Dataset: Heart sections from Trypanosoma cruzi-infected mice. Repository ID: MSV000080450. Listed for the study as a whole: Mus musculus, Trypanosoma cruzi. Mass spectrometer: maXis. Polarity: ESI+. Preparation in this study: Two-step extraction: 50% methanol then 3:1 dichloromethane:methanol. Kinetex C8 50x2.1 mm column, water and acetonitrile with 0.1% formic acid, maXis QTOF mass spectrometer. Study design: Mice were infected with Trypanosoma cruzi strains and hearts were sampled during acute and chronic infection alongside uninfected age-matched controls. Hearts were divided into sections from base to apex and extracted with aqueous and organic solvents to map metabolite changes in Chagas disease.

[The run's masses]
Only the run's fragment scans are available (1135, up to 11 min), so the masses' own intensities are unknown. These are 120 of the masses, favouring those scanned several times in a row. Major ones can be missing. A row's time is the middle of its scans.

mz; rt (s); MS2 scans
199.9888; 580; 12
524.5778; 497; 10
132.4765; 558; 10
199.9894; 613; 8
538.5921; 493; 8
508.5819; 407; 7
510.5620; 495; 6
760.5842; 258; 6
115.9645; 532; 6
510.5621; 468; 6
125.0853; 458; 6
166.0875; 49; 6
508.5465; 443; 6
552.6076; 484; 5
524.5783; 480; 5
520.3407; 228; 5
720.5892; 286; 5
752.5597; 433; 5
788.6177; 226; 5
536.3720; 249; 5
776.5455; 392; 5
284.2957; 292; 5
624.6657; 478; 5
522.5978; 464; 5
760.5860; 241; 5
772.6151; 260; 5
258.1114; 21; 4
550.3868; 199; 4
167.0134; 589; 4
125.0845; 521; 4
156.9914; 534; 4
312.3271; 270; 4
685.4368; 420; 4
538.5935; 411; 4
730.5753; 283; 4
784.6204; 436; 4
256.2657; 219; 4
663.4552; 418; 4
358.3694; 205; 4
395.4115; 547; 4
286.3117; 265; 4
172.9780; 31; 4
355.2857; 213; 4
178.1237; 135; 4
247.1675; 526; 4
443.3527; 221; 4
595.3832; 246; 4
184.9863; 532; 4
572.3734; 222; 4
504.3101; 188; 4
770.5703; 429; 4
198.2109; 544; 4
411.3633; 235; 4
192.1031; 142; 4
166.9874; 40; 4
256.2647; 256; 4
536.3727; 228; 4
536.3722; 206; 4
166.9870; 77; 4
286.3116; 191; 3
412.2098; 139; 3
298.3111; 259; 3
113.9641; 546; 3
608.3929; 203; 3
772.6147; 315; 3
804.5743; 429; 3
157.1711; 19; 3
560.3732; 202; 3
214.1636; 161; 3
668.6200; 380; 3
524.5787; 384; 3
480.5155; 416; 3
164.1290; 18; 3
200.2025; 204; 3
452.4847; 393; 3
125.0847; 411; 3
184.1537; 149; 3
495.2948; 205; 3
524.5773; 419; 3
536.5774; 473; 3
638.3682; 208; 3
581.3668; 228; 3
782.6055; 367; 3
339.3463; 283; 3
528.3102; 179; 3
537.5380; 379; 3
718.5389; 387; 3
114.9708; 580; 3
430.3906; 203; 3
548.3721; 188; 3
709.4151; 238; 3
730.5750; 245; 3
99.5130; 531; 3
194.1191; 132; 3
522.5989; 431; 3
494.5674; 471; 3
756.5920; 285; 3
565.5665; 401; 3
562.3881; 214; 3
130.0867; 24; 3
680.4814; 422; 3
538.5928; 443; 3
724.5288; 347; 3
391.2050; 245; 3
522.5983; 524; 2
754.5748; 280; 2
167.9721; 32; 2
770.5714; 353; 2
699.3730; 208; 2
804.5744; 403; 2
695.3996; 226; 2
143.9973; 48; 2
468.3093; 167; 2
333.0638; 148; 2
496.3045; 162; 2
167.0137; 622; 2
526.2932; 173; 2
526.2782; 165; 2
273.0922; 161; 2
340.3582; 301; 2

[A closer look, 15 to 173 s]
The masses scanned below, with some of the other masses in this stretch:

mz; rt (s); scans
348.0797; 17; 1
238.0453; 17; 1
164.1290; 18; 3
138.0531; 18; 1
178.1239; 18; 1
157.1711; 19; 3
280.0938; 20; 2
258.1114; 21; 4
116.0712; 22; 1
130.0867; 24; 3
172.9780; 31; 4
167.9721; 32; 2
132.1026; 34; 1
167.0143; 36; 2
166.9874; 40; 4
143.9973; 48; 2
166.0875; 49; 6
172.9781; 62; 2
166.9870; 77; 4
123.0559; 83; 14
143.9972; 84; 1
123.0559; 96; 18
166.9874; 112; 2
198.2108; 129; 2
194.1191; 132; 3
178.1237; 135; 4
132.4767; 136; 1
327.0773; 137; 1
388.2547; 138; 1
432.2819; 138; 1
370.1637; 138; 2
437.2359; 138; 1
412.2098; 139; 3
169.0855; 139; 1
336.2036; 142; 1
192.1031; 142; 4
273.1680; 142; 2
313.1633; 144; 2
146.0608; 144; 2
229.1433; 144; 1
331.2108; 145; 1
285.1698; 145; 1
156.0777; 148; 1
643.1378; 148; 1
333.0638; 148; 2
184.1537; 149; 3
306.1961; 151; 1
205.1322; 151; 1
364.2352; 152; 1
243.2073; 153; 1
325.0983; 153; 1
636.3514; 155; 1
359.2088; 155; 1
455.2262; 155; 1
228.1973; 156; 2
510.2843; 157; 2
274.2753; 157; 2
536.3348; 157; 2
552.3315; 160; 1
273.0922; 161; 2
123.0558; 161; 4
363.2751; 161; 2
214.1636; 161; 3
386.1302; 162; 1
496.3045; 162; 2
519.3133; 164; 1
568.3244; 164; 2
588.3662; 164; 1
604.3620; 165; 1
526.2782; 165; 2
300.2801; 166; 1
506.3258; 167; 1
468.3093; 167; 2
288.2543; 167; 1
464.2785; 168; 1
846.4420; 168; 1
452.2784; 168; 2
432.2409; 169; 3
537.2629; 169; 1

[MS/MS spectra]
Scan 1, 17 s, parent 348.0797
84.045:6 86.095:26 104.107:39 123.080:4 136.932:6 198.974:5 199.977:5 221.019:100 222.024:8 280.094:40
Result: Fragments with one fitting formula: 104.107 C5H14NO+, 86.095 C5H12N+. Often a marker: 104.107 (choline), 86.095 (leucine or isoleucine immonium); isomers are possible. Tentative formulas, best first: C10H24NO6P2S+ 0.18. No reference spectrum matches.

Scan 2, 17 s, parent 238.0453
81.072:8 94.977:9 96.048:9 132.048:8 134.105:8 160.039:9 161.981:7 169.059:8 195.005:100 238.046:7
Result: Formula: undetermined. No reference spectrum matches.

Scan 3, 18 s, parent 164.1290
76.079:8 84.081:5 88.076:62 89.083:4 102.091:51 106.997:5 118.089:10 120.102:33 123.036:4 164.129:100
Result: [M]+ of C7H18NO3; best candidate, uncertain: tris(2-hydroxyethyl)-methylazanium, C[N+](CCO)(CCO)CCO. (p = 0.68). Likely class: Organonitrogen compounds.
Annotated peaks:
m/z 84.081 C5H10N+
m/z 88.076 C4H10NO+ loss of C3H8O2
m/z 102.091 C5H12NO+ loss of C2H6O2
m/z 120.102 C5H14NO2+ loss of C2H4O
m/z 164.129 C7H18NO3+ (precursor)
Possible structures for C7H18NO3 [M]+ (probability):
tris(2-hydroxyethyl)-methylazanium, C[N+](CCO)(CCO)CCO (0.68)
not listed (0.32)

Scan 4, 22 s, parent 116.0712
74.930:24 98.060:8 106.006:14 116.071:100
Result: Best ion formula, uncertain: C5H10NO2+. Possibly formed in the source.

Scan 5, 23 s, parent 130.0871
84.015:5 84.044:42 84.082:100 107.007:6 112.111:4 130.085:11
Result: Ion C6H12NO2+, likely [M+H]+ of C6H11NO2; structure open. (p = 0.88). Likely class: Carboxylic acids and derivatives. This scan alone may not settle the call.
Annotated peaks:
m/z 84.044 C4H6NO+ loss of C2H6O
m/z 84.082 C5H10N+ loss of CH2O2
m/z 130.085 C6H12NO2+ (precursor)
Possible structures for C6H11NO2 [M+H]+ (probability):
Pipecolic acid, O=C(O)C1CCCCN1 (0.17)
N-Methyl-L-proline, CN1CCCC1C(=O)O (0.04)
cycloleucine, NC1(C(=O)O)CCCC1 (0.03)
not listed (0.76)

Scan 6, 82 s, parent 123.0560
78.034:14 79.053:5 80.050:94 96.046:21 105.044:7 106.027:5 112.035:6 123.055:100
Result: Likely Nicotinamide, NC(=O)c1cccnc1 (C6H6N2O, [M+H]+). (p = 0.89). Likely class: Pyridines and derivatives.
Annotated peaks:
m/z 78.034 C5H4N+ loss of CH3NO
m/z 80.050 C5H6N+ loss of HNCO
m/z 96.046 C5H6NO+ loss of HCN
m/z 105.044 C6H5N2+ loss of H2O
m/z 106.027 C6H4NO+ loss of NH3
m/z 123.055 C6H7N2O+ (precursor)
Possible structures for C6H6N2O [M+H]+ (probability):
Nicotinamide, NC(=O)c1cccnc1 (0.89)
not listed (0.11)

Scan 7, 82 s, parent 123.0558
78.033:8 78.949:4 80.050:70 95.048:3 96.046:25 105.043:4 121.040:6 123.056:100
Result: Likely Nicotinamide, NC(=O)c1cccnc1 (C6H6N2O, [M+H]+). (p = 0.89). Likely class: Pyridines and derivatives.
Annotated peaks:
m/z 78.033 C5H4N+ loss of CH3NO
m/z 80.050 C5H6N+ loss of HNCO
m/z 96.046 C5H6NO+ loss of HCN
m/z 123.056 C6H7N2O+ (precursor)
Possible structures for C6H6N2O [M+H]+ (probability):
Nicotinamide, NC(=O)c1cccnc1 (0.89)
not listed (0.11)

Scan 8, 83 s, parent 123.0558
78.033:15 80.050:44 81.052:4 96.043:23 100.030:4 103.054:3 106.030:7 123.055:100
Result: Likely Nicotinamide, NC(=O)c1cccnc1 (C6H6N2O, [M+H]+). (p = 0.90).
Annotated peaks:
m/z 78.033 C5H4N+ loss of CH3NO
m/z 80.050 C5H6N+ loss of HNCO
m/z 96.043 C5H6NO+ loss of HCN
m/z 106.030 C6H4NO+ loss of NH3
m/z 123.055 C6H7N2O+ (precursor)
Possible structures for C6H6N2O [M+H]+ (probability):
Nicotinamide, NC(=O)c1cccnc1 (0.90)
not listed (0.10)

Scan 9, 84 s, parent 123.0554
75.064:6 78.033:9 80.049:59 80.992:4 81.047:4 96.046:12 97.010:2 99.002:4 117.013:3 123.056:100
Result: Likely Nicotinamide, NC(=O)c1cccnc1 (C6H6N2O, [M+H]+). (p = 0.85). Likely class: Pyridines and derivatives. This scan alone may not settle the call.
Annotated peaks:
m/z 78.033 C5H4N+ loss of CH3NO
m/z 80.049 C5H6N+ loss of HNCO
m/z 96.046 C5H6NO+ loss of HCN
m/z 123.056 C6H7N2O+ (precursor)
Possible structures for C6H6N2O [M+H]+ (probability):
Nicotinamide, NC(=O)c1cccnc1 (0.85)
not listed (0.15)

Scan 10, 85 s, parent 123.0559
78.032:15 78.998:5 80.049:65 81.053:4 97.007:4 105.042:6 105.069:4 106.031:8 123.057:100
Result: Likely Nicotinamide, NC(=O)c1cccnc1 (C6H6N2O, [M+H]+). (p = 0.82). Likely class: Pyridines and derivatives. This scan alone may not settle the call.
Annotated peaks:
m/z 78.032 C5H4N+ loss of CH3NO
m/z 80.049 C5H6N+ loss of HNCO
m/z 106.031 C6H4NO+ loss of NH3
m/z 123.057 C6H7N2O+ (precursor)
Possible structures for C6H6N2O [M+H]+ (probability):
Nicotinamide, NC(=O)c1cccnc1 (0.82)
not listed (0.18)

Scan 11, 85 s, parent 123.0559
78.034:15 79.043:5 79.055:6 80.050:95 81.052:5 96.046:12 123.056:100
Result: Likely Nicotinamide, NC(=O)c1cccnc1 (C6H6N2O, [M+H]+). (p = 0.90). Likely class: Pyridines and derivatives.
Annotated peaks:
m/z 78.034 C5H4N+ loss of CH3NO
m/z 80.050 C5H6N+ loss of HNCO
m/z 96.046 C5H6NO+ loss of HCN
m/z 123.056 C6H7N2O+ (precursor)
Possible structures for C6H6N2O [M+H]+ (probability):
Nicotinamide, NC(=O)c1cccnc1 (0.90)
not listed (0.10)

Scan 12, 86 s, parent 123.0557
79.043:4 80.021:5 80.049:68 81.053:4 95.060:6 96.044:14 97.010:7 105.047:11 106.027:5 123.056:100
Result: Likely Nicotinamide, NC(=O)c1cccnc1 (C6H6N2O, [M+H]+). (p = 0.82). Likely class: Pyridines and derivatives. This scan alone may not settle the call.
Annotated peaks:
m/z 80.049 C5H6N+ loss of HNCO
m/z 95.060 C5H7N2+ loss of CO
m/z 96.044 C5H6NO+ loss of HCN
m/z 105.047 C6H5N2+ loss of H2O
m/z 106.027 C6H4NO+ loss of NH3
m/z 123.056 C6H7N2O+ (precursor)
Possible structures for C6H6N2O [M+H]+ (probability):
Nicotinamide, NC(=O)c1cccnc1 (0.82)
not listed (0.18)

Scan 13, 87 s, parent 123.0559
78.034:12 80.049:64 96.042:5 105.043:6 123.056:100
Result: Likely Nicotinamide, NC(=O)c1cccnc1 (C6H6N2O, [M+H]+). (p = 0.90). Likely class: Pyridines and derivatives.
Annotated peaks:
m/z 78.034 C5H4N+ loss of CH3NO
m/z 80.049 C5H6N+ loss of HNCO
m/z 105.043 C6H5N2+ loss of H2O
m/z 123.056 C6H7N2O+ (precursor)
Possible structures for C6H6N2O [M+H]+ (probability):
Nicotinamide, NC(=O)c1cccnc1 (0.90)
not listed (0.10)

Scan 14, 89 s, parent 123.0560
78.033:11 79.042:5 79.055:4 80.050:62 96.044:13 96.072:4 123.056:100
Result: Likely Nicotinamide, NC(=O)c1cccnc1 (C6H6N2O, [M+H]+). (p = 0.83). Likely class: Pyridines and derivatives. This scan alone may not settle the call.
Annotated peaks:
m/z 78.033 C5H4N+ loss of CH3NO
m/z 80.050 C5H6N+ loss of HNCO
m/z 96.044 C5H6NO+ loss of HCN
m/z 123.056 C6H7N2O+ (precursor)
Possible structures for C6H6N2O [M+H]+ (probability):
Nicotinamide, NC(=O)c1cccnc1 (0.83)
not listed (0.17)

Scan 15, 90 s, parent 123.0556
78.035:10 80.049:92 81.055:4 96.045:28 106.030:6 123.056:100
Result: Likely Nicotinamide, NC(=O)c1cccnc1 (C6H6N2O, [M+H]+). (p = 0.90). Likely class: Pyridines and derivatives.
Annotated peaks:
m/z 78.035 C5H4N+ loss of CH3NO
m/z 80.049 C5H6N+ loss of HNCO
m/z 96.045 C5H6NO+ loss of HCN
m/z 106.030 C6H4NO+ loss of NH3
m/z 123.056 C6H7N2O+ (precursor)
Possible structures for C6H6N2O [M+H]+ (probability):
Nicotinamide, NC(=O)c1cccnc1 (0.90)
not listed (0.10)

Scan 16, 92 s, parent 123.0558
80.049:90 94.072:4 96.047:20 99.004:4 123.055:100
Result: Likely Nicotinamide, NC(=O)c1cccnc1 (C6H6N2O, [M+H]+). (p = 0.88). Likely class: Pyridines and derivatives.
Annotated peaks:
m/z 80.049 C5H6N+ loss of HNCO
m/z 123.055 C6H7N2O+ (precursor)
Possible structures for C6H6N2O [M+H]+ (probability):
Nicotinamide, NC(=O)c1cccnc1 (0.88)
not listed (0.12)

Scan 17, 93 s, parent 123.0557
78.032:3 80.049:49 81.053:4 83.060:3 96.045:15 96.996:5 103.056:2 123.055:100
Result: Likely Nicotinamide, NC(=O)c1cccnc1 (C6H6N2O, [M+H]+). (p = 0.88). Likely class: Pyridines and derivatives.
Annotated peaks:
m/z 80.049 C5H6N+ loss of HNCO
m/z 96.045 C5H6NO+ loss of HCN
m/z 123.055 C6H7N2O+ (precursor)
Possible structures for C6H6N2O [M+H]+ (probability):
Nicotinamide, NC(=O)c1cccnc1 (0.88)
not listed (0.12)

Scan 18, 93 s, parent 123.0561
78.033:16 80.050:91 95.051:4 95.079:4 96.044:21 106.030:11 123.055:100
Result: Likely Nicotinamide, NC(=O)c1cccnc1 (C6H6N2O, [M+H]+). (p = 0.90).
Annotated peaks:
m/z 78.033 C5H4N+ loss of CH3NO
m/z 80.050 C5H6N+ loss of HNCO
m/z 96.044 C5H6NO+ loss of HCN
m/z 106.030 C6H4NO+ loss of NH3
m/z 123.055 C6H7N2O+ (precursor)
Possible structures for C6H6N2O [M+H]+ (probability):
Nicotinamide, NC(=O)c1cccnc1 (0.90)
not listed (0.10)

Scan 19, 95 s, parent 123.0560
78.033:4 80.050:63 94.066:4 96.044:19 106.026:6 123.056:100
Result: Likely Nicotinamide, NC(=O)c1cccnc1 (C6H6N2O, [M+H]+). (p = 0.89). Likely class: Pyridines and derivatives.
Annotated peaks:
m/z 78.033 C5H4N+ loss of CH3NO
m/z 80.050 C5H6N+ loss of HNCO
m/z 96.044 C5H6NO+ loss of HCN
m/z 123.056 C6H7N2O+ (precursor)
Possible structures for C6H6N2O [M+H]+ (probability):
Nicotinamide, NC(=O)c1cccnc1 (0.89)
not listed (0.11)

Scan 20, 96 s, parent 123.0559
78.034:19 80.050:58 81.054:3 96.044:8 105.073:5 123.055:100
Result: Likely Nicotinamide, NC(=O)c1cccnc1 (C6H6N2O, [M+H]+). (p = 0.90). Likely class: Pyridines and derivatives.
Annotated peaks:
m/z 78.034 C5H4N+ loss of CH3NO
m/z 80.050 C5H6N+ loss of HNCO
m/z 96.044 C5H6NO+ loss of HCN
m/z 123.055 C6H7N2O+ (precursor)
Possible structures for C6H6N2O [M+H]+ (probability):
Nicotinamide, NC(=O)c1cccnc1 (0.90)
not listed (0.10)

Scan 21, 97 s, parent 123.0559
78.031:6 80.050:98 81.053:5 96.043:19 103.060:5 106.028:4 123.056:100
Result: Likely Nicotinamide, NC(=O)c1cccnc1 (C6H6N2O, [M+H]+). (p = 0.90). Likely class: Pyridines and derivatives.
Annotated peaks:
m/z 80.050 C5H6N+ loss of HNCO
m/z 96.043 C5H6NO+ loss of HCN
m/z 106.028 C6H4NO+ loss of NH3
m/z 123.056 C6H7N2O+ (precursor)
Possible structures for C6H6N2O [M+H]+ (probability):
Nicotinamide, NC(=O)c1cccnc1 (0.90)
not listed (0.10)

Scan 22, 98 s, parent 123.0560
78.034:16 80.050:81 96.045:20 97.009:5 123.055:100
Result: Likely Nicotinamide, NC(=O)c1cccnc1 (C6H6N2O, [M+H]+). (p = 0.84). Likely class: Pyridines and derivatives. This scan alone may not settle the call.
Annotated peaks:
m/z 78.034 C5H4N+ loss of CH3NO
m/z 80.050 C5H6N+ loss of HNCO
m/z 96.045 C5H6NO+ loss of HCN
m/z 123.055 C6H7N2O+ (precursor)
Possible structures for C6H6N2O [M+H]+ (probability):
Nicotinamide, NC(=O)c1cccnc1 (0.84)
not listed (0.16)

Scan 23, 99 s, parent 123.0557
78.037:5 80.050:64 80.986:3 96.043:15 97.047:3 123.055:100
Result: Likely Nicotinamide, NC(=O)c1cccnc1 (C6H6N2O, [M+H]+). (p = 0.89). Likely class: Pyridines and derivatives.
Annotated peaks:
m/z 80.050 C5H6N+ loss of HNCO
m/z 96.043 C5H6NO+ loss of HCN
m/z 123.055 C6H7N2O+ (precursor)
Possible structures for C6H6N2O [M+H]+ (probability):
Nicotinamide, NC(=O)c1cccnc1 (0.89)
not listed (0.11)

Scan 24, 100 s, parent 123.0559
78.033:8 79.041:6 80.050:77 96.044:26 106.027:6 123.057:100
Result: Likely Nicotinamide, NC(=O)c1cccnc1 (C6H6N2O, [M+H]+). (p = 0.90). Likely class: Pyridines and derivatives.
Annotated peaks:
m/z 78.033 C5H4N+ loss of CH3NO
m/z 80.050 C5H6N+ loss of HNCO
m/z 96.044 C5H6NO+ loss of HCN
m/z 123.057 C6H7N2O+ (precursor)
Possible structures for C6H6N2O [M+H]+ (probability):
Nicotinamide, NC(=O)c1cccnc1 (0.90)
not listed (0.10)

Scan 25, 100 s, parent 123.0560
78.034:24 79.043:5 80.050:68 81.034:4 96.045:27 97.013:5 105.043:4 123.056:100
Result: Likely Nicotinamide, NC(=O)c1cccnc1 (C6H6N2O, [M+H]+). (p = 0.81). Likely class: Pyridines and derivatives. This scan alone may not settle the call.
Annotated peaks:
m/z 78.034 C5H4N+ loss of CH3NO
m/z 80.050 C5H6N+ loss of HNCO
m/z 81.034 C5H5O+ loss of CH2N2
m/z 96.045 C5H6NO+ loss of HCN
m/z 105.043 C6H5N2+ loss of H2O
m/z 123.056 C6H7N2O+ (precursor)
Possible structures for C6H6N2O [M+H]+ (probability):
Nicotinamide, NC(=O)c1cccnc1 (0.81)
not listed (0.19)

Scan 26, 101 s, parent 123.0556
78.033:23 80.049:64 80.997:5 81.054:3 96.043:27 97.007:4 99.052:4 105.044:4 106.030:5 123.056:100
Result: Likely Nicotinamide, NC(=O)c1cccnc1 (C6H6N2O, [M+H]+). (p = 0.90).
Annotated peaks:
m/z 78.033 C5H4N+ loss of CH3NO
m/z 80.049 C5H6N+ loss of HNCO
m/z 96.043 C5H6NO+ loss of HCN
m/z 105.044 C6H5N2+ loss of H2O
m/z 106.030 C6H4NO+ loss of NH3
m/z 123.056 C6H7N2O+ (precursor)
Possible structures for C6H6N2O [M+H]+ (probability):
Nicotinamide, NC(=O)c1cccnc1 (0.90)
not listed (0.10)

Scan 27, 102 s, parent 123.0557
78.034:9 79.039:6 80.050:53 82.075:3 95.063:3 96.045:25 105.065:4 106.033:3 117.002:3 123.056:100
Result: Likely Nicotinamide, NC(=O)c1cccnc1 (C6H6N2O, [M+H]+). (p = 0.88). Likely class: Pyridines and derivatives.
Annotated peaks:
m/z 78.034 C5H4N+ loss of CH3NO
m/z 80.050 C5H6N+ loss of HNCO
m/z 96.045 C5H6NO+ loss of HCN
m/z 123.056 C6H7N2O+ (precursor)
Possible structures for C6H6N2O [M+H]+ (probability):
Nicotinamide, NC(=O)c1cccnc1 (0.88)
not listed (0.12)

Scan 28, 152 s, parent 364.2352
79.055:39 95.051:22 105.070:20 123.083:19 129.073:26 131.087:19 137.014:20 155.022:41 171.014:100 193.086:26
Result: Fragments with one fitting formula: 95.051 C6H7O+, 79.055 C6H7+. Formula: undetermined. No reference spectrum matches.

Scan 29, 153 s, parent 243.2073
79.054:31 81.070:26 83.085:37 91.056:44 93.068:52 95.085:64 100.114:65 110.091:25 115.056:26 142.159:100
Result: Best ion formula, uncertain: C13H27N2O2+. Another ion of the same compound would help confirm this. (p = 0.87).
Annotated peaks:
m/z 79.054 C6H7+
m/z 81.070 C6H9+
m/z 83.085 C6H11+
m/z 91.056 C7H7+
m/z 93.068 C7H9+
m/z 95.085 C7H11+
m/z 115.056 C9H7+
m/z 142.159 C9H20N+

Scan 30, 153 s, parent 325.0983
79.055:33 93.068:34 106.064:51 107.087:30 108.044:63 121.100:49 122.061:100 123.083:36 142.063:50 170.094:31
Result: Ion C13H17N4O4S+, likely [M+H]+ of C13H16N4O4S; structure open. This scan alone may not settle the call. (p = 0.73).
Annotated peaks:
m/z 79.055 C6H7+
m/z 93.068 C2H9N2O2+
m/z 106.064 C7H8N+
m/z 107.087 C8H11+
m/z 108.044 C6H6NO+
m/z 121.100 C9H13+
m/z 122.061 C7H8NO+

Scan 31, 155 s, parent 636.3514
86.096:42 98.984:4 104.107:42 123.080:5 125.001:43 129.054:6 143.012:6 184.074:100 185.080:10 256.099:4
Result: Best ion formula, uncertain: C30H55NO11P+. (p = 0.74). Likely class: Glycerophospholipids.
Annotated peaks:
m/z 86.096 C5H12N+
m/z 98.984 H4O4P+
m/z 104.107 C5H14NO+
m/z 123.080 C8H11O+
m/z 129.054 C6H9O3+
m/z 185.080 C9H13O4+
m/z 256.099 C15H14NO3+

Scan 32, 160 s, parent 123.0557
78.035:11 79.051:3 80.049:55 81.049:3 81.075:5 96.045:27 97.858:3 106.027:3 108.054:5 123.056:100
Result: Ion formula C6H7N2O+; adduct and structure open. (p = 0.98). Likely class: Pyridines and derivatives. This scan alone may not settle the call.
Annotated peaks:
m/z 78.035 C5H4N+ loss of CH3NO
m/z 80.049 C5H6N+ loss of HNCO
m/z 96.045 C5H6NO+ loss of HCN
m/z 106.027 C6H4NO+ loss of NH3
m/z 123.056 C6H7N2O+ (precursor)

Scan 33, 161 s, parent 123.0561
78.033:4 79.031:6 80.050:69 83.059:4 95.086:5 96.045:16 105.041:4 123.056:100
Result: [M+H]+ of C6H6N2O; best candidate, uncertain: Nicotinamide, NC(=O)c1cccnc1. This scan alone may not settle the call. (p = 0.57).
Annotated peaks:
m/z 78.033 C5H4N+ loss of CH3NO
m/z 79.031 C4H3N2+ loss of C2H4O
m/z 80.050 C5H6N+ loss of HNCO
m/z 96.045 C5H6NO+ loss of HCN
m/z 123.056 C6H7N2O+ (precursor)
Possible structures for C6H6N2O [M+H]+ (probability):
Nicotinamide, NC(=O)c1cccnc1 (0.57)
not listed (0.43)

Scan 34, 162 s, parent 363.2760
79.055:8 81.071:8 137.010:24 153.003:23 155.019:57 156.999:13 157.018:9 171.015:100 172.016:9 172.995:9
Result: Fragments with one fitting formula: 81.071 C6H9+, 79.055 C6H7+. Formula: undetermined. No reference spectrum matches.

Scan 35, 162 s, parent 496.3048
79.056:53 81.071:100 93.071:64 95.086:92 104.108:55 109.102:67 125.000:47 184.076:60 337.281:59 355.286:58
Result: Best ion formula, uncertain: C23H47NO8P+. Another ion of the same compound would help confirm this. (p = 0.57).
Annotated peaks:
m/z 81.071 C6H9+
m/z 93.071 C7H9+
m/z 95.086 C7H11+
m/z 104.108 C5H14NO+
m/z 109.102 C8H13+
m/z 355.286 C21H39O4+

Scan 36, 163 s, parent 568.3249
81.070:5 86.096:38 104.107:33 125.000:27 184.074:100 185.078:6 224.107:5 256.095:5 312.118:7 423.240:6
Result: A weak lead: PC 18:1;O2, C26H50NO10P, [M+H]+. (p = 0.85).
Annotated peaks:
m/z 81.070 C6H9+
m/z 86.096 C5H12N+
m/z 104.107 C5H14NO+
m/z 423.240 C23H35O7+

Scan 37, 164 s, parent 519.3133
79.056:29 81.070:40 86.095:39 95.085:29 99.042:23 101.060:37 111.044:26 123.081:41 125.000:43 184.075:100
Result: Fragments with one fitting formula: 86.095 C5H12N+, 79.056 C6H7+. Formula: undetermined. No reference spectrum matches.

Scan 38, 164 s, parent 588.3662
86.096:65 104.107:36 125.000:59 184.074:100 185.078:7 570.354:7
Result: [M+H]+ of PC 22:3, C30H54NO8P. (p = 0.92).
Annotated peaks:
m/z 86.096 C5H12N+
m/z 104.107 C5H14NO+
m/z 570.354 C30H53NO7P+ loss of H2O

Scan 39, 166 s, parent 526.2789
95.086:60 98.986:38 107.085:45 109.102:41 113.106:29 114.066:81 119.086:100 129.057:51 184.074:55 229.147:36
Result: Fragments with one fitting formula: 113.106 C6H13N2+, 109.102 C8H13+. Tentative formulas, best first: C23H45NO10P+ 0.18. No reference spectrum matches.

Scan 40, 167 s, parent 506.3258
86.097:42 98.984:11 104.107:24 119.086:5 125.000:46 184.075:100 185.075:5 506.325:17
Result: [M+H]+ of LPC 17:2, C25H48NO7P (rule-based lipid annotation).
Annotated peaks:
m/z 86.097 C5H12N+
m/z 98.984 H4O4P+
m/z 104.107 C5H14NO+
m/z 119.086 C9H11+
m/z 506.325 C25H49NO7P+ (precursor)

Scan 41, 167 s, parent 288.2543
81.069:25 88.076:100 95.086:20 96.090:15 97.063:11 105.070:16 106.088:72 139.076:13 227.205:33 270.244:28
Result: Tentatively Lauryl diethanolamide, CCCCCCCCCCCC(=O)N(CCO)CCO or a related isomer (C16H33NO3, [M+H]+). (p = 0.58).
Annotated peaks:
m/z 81.069 C6H9+
m/z 88.076 C4H10NO+
m/z 95.086 C7H11+
m/z 105.070 C8H9+
m/z 106.088 C4H12NO2+
m/z 139.076 C8H11O2+
m/z 270.244 C16H32NO2+ loss of H2O

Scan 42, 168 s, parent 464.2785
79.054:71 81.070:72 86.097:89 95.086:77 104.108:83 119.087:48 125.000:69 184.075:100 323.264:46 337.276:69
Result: The ion is best explained as C22H43NO7P+.
Annotated peaks:
m/z 79.054 C6H7+
m/z 81.070 C6H9+
m/z 86.097 C5H12N+
m/z 95.086 C7H11+
m/z 104.108 C5H14NO+
m/z 119.087 C9H11+
m/z 337.276 C21H37O3+

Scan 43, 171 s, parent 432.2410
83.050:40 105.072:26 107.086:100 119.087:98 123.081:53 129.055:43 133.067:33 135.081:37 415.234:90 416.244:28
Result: Ion formula C24H34NO6+; adduct and structure open. This scan alone may not settle the call. (p = 0.93).
Annotated peaks:
m/z 83.050 C5H7O+
m/z 107.086 C8H11+
m/z 119.087 C9H11+
m/z 123.081 C8H11O+
m/z 129.055 C6H9O3+
m/z 135.081 C9H11O+

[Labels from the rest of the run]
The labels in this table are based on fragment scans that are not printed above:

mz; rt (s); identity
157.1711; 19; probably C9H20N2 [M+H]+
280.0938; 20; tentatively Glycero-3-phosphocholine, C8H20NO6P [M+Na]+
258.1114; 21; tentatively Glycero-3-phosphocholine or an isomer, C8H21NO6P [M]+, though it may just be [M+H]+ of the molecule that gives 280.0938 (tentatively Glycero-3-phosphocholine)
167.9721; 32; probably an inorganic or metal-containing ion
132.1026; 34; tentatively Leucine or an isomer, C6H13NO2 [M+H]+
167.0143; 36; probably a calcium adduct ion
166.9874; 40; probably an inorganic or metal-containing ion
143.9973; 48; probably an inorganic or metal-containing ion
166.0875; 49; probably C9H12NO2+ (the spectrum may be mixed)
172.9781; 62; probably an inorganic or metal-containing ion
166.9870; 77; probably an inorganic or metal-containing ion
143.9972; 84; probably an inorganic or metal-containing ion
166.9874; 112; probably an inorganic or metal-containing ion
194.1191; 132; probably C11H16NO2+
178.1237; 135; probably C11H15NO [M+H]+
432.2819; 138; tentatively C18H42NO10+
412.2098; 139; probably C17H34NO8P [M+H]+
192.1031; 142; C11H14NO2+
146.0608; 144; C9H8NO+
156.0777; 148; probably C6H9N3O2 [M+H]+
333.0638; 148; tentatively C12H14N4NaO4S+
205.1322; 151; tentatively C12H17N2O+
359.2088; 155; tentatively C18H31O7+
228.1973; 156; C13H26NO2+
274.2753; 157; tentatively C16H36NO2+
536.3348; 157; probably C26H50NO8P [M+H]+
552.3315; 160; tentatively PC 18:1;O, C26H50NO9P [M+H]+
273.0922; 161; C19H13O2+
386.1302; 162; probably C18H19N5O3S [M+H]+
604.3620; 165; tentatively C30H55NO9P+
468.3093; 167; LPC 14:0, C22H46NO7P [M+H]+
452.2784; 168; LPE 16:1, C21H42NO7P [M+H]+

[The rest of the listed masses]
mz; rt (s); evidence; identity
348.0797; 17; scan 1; unknown
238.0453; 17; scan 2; unknown
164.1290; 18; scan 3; tentatively tris(2-hydroxyethyl)-methylazanium, C7H18NO3 [M]+, usually a lab contaminant
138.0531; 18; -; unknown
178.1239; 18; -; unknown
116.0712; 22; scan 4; tentatively C5H10NO2+
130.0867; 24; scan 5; probably C6H11NO2 [M+H]+
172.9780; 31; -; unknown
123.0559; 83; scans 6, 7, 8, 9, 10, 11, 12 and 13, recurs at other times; likely Nicotinamide, C6H6N2O [M+H]+ (perhaps background, or a peak's tail)
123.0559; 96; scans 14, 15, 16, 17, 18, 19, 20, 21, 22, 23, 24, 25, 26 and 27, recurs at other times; likely Nicotinamide, C6H6N2O [M+H]+ (perhaps background, or a peak's tail)
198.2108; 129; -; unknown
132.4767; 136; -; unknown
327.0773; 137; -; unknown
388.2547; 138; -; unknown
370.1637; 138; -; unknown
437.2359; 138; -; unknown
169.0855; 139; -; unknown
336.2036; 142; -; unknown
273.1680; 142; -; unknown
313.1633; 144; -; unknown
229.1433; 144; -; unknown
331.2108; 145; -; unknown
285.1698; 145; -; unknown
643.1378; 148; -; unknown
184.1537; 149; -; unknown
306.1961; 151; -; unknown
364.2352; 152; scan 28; unknown
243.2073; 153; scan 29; tentatively C13H27N2O2+
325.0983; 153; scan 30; probably C13H16N4O4S [M+H]+
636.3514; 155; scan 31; tentatively C30H55NO11P+
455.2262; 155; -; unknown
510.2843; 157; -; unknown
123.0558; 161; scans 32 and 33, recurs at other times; tentatively Nicotinamide, C6H6N2O [M+H]+ (perhaps background, or a peak's tail)
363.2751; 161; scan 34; unknown
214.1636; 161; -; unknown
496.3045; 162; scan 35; tentatively C23H47NO8P+
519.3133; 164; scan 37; unknown
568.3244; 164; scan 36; tentatively PC 18:1;O2, C26H50NO10P [M+H]+
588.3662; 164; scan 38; PC 22:3, C30H54NO8P [M+H]+
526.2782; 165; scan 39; unknown
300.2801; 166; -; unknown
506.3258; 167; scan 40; LPC 17:2, C25H48NO7P [M+H]+
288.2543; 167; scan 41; tentatively Lauryl diethanolamide or an isomer, C16H33NO3 [M+H]+, usually a lab contaminant
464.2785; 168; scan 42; C22H43NO7P+
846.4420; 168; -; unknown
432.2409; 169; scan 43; probably C24H34NO6+
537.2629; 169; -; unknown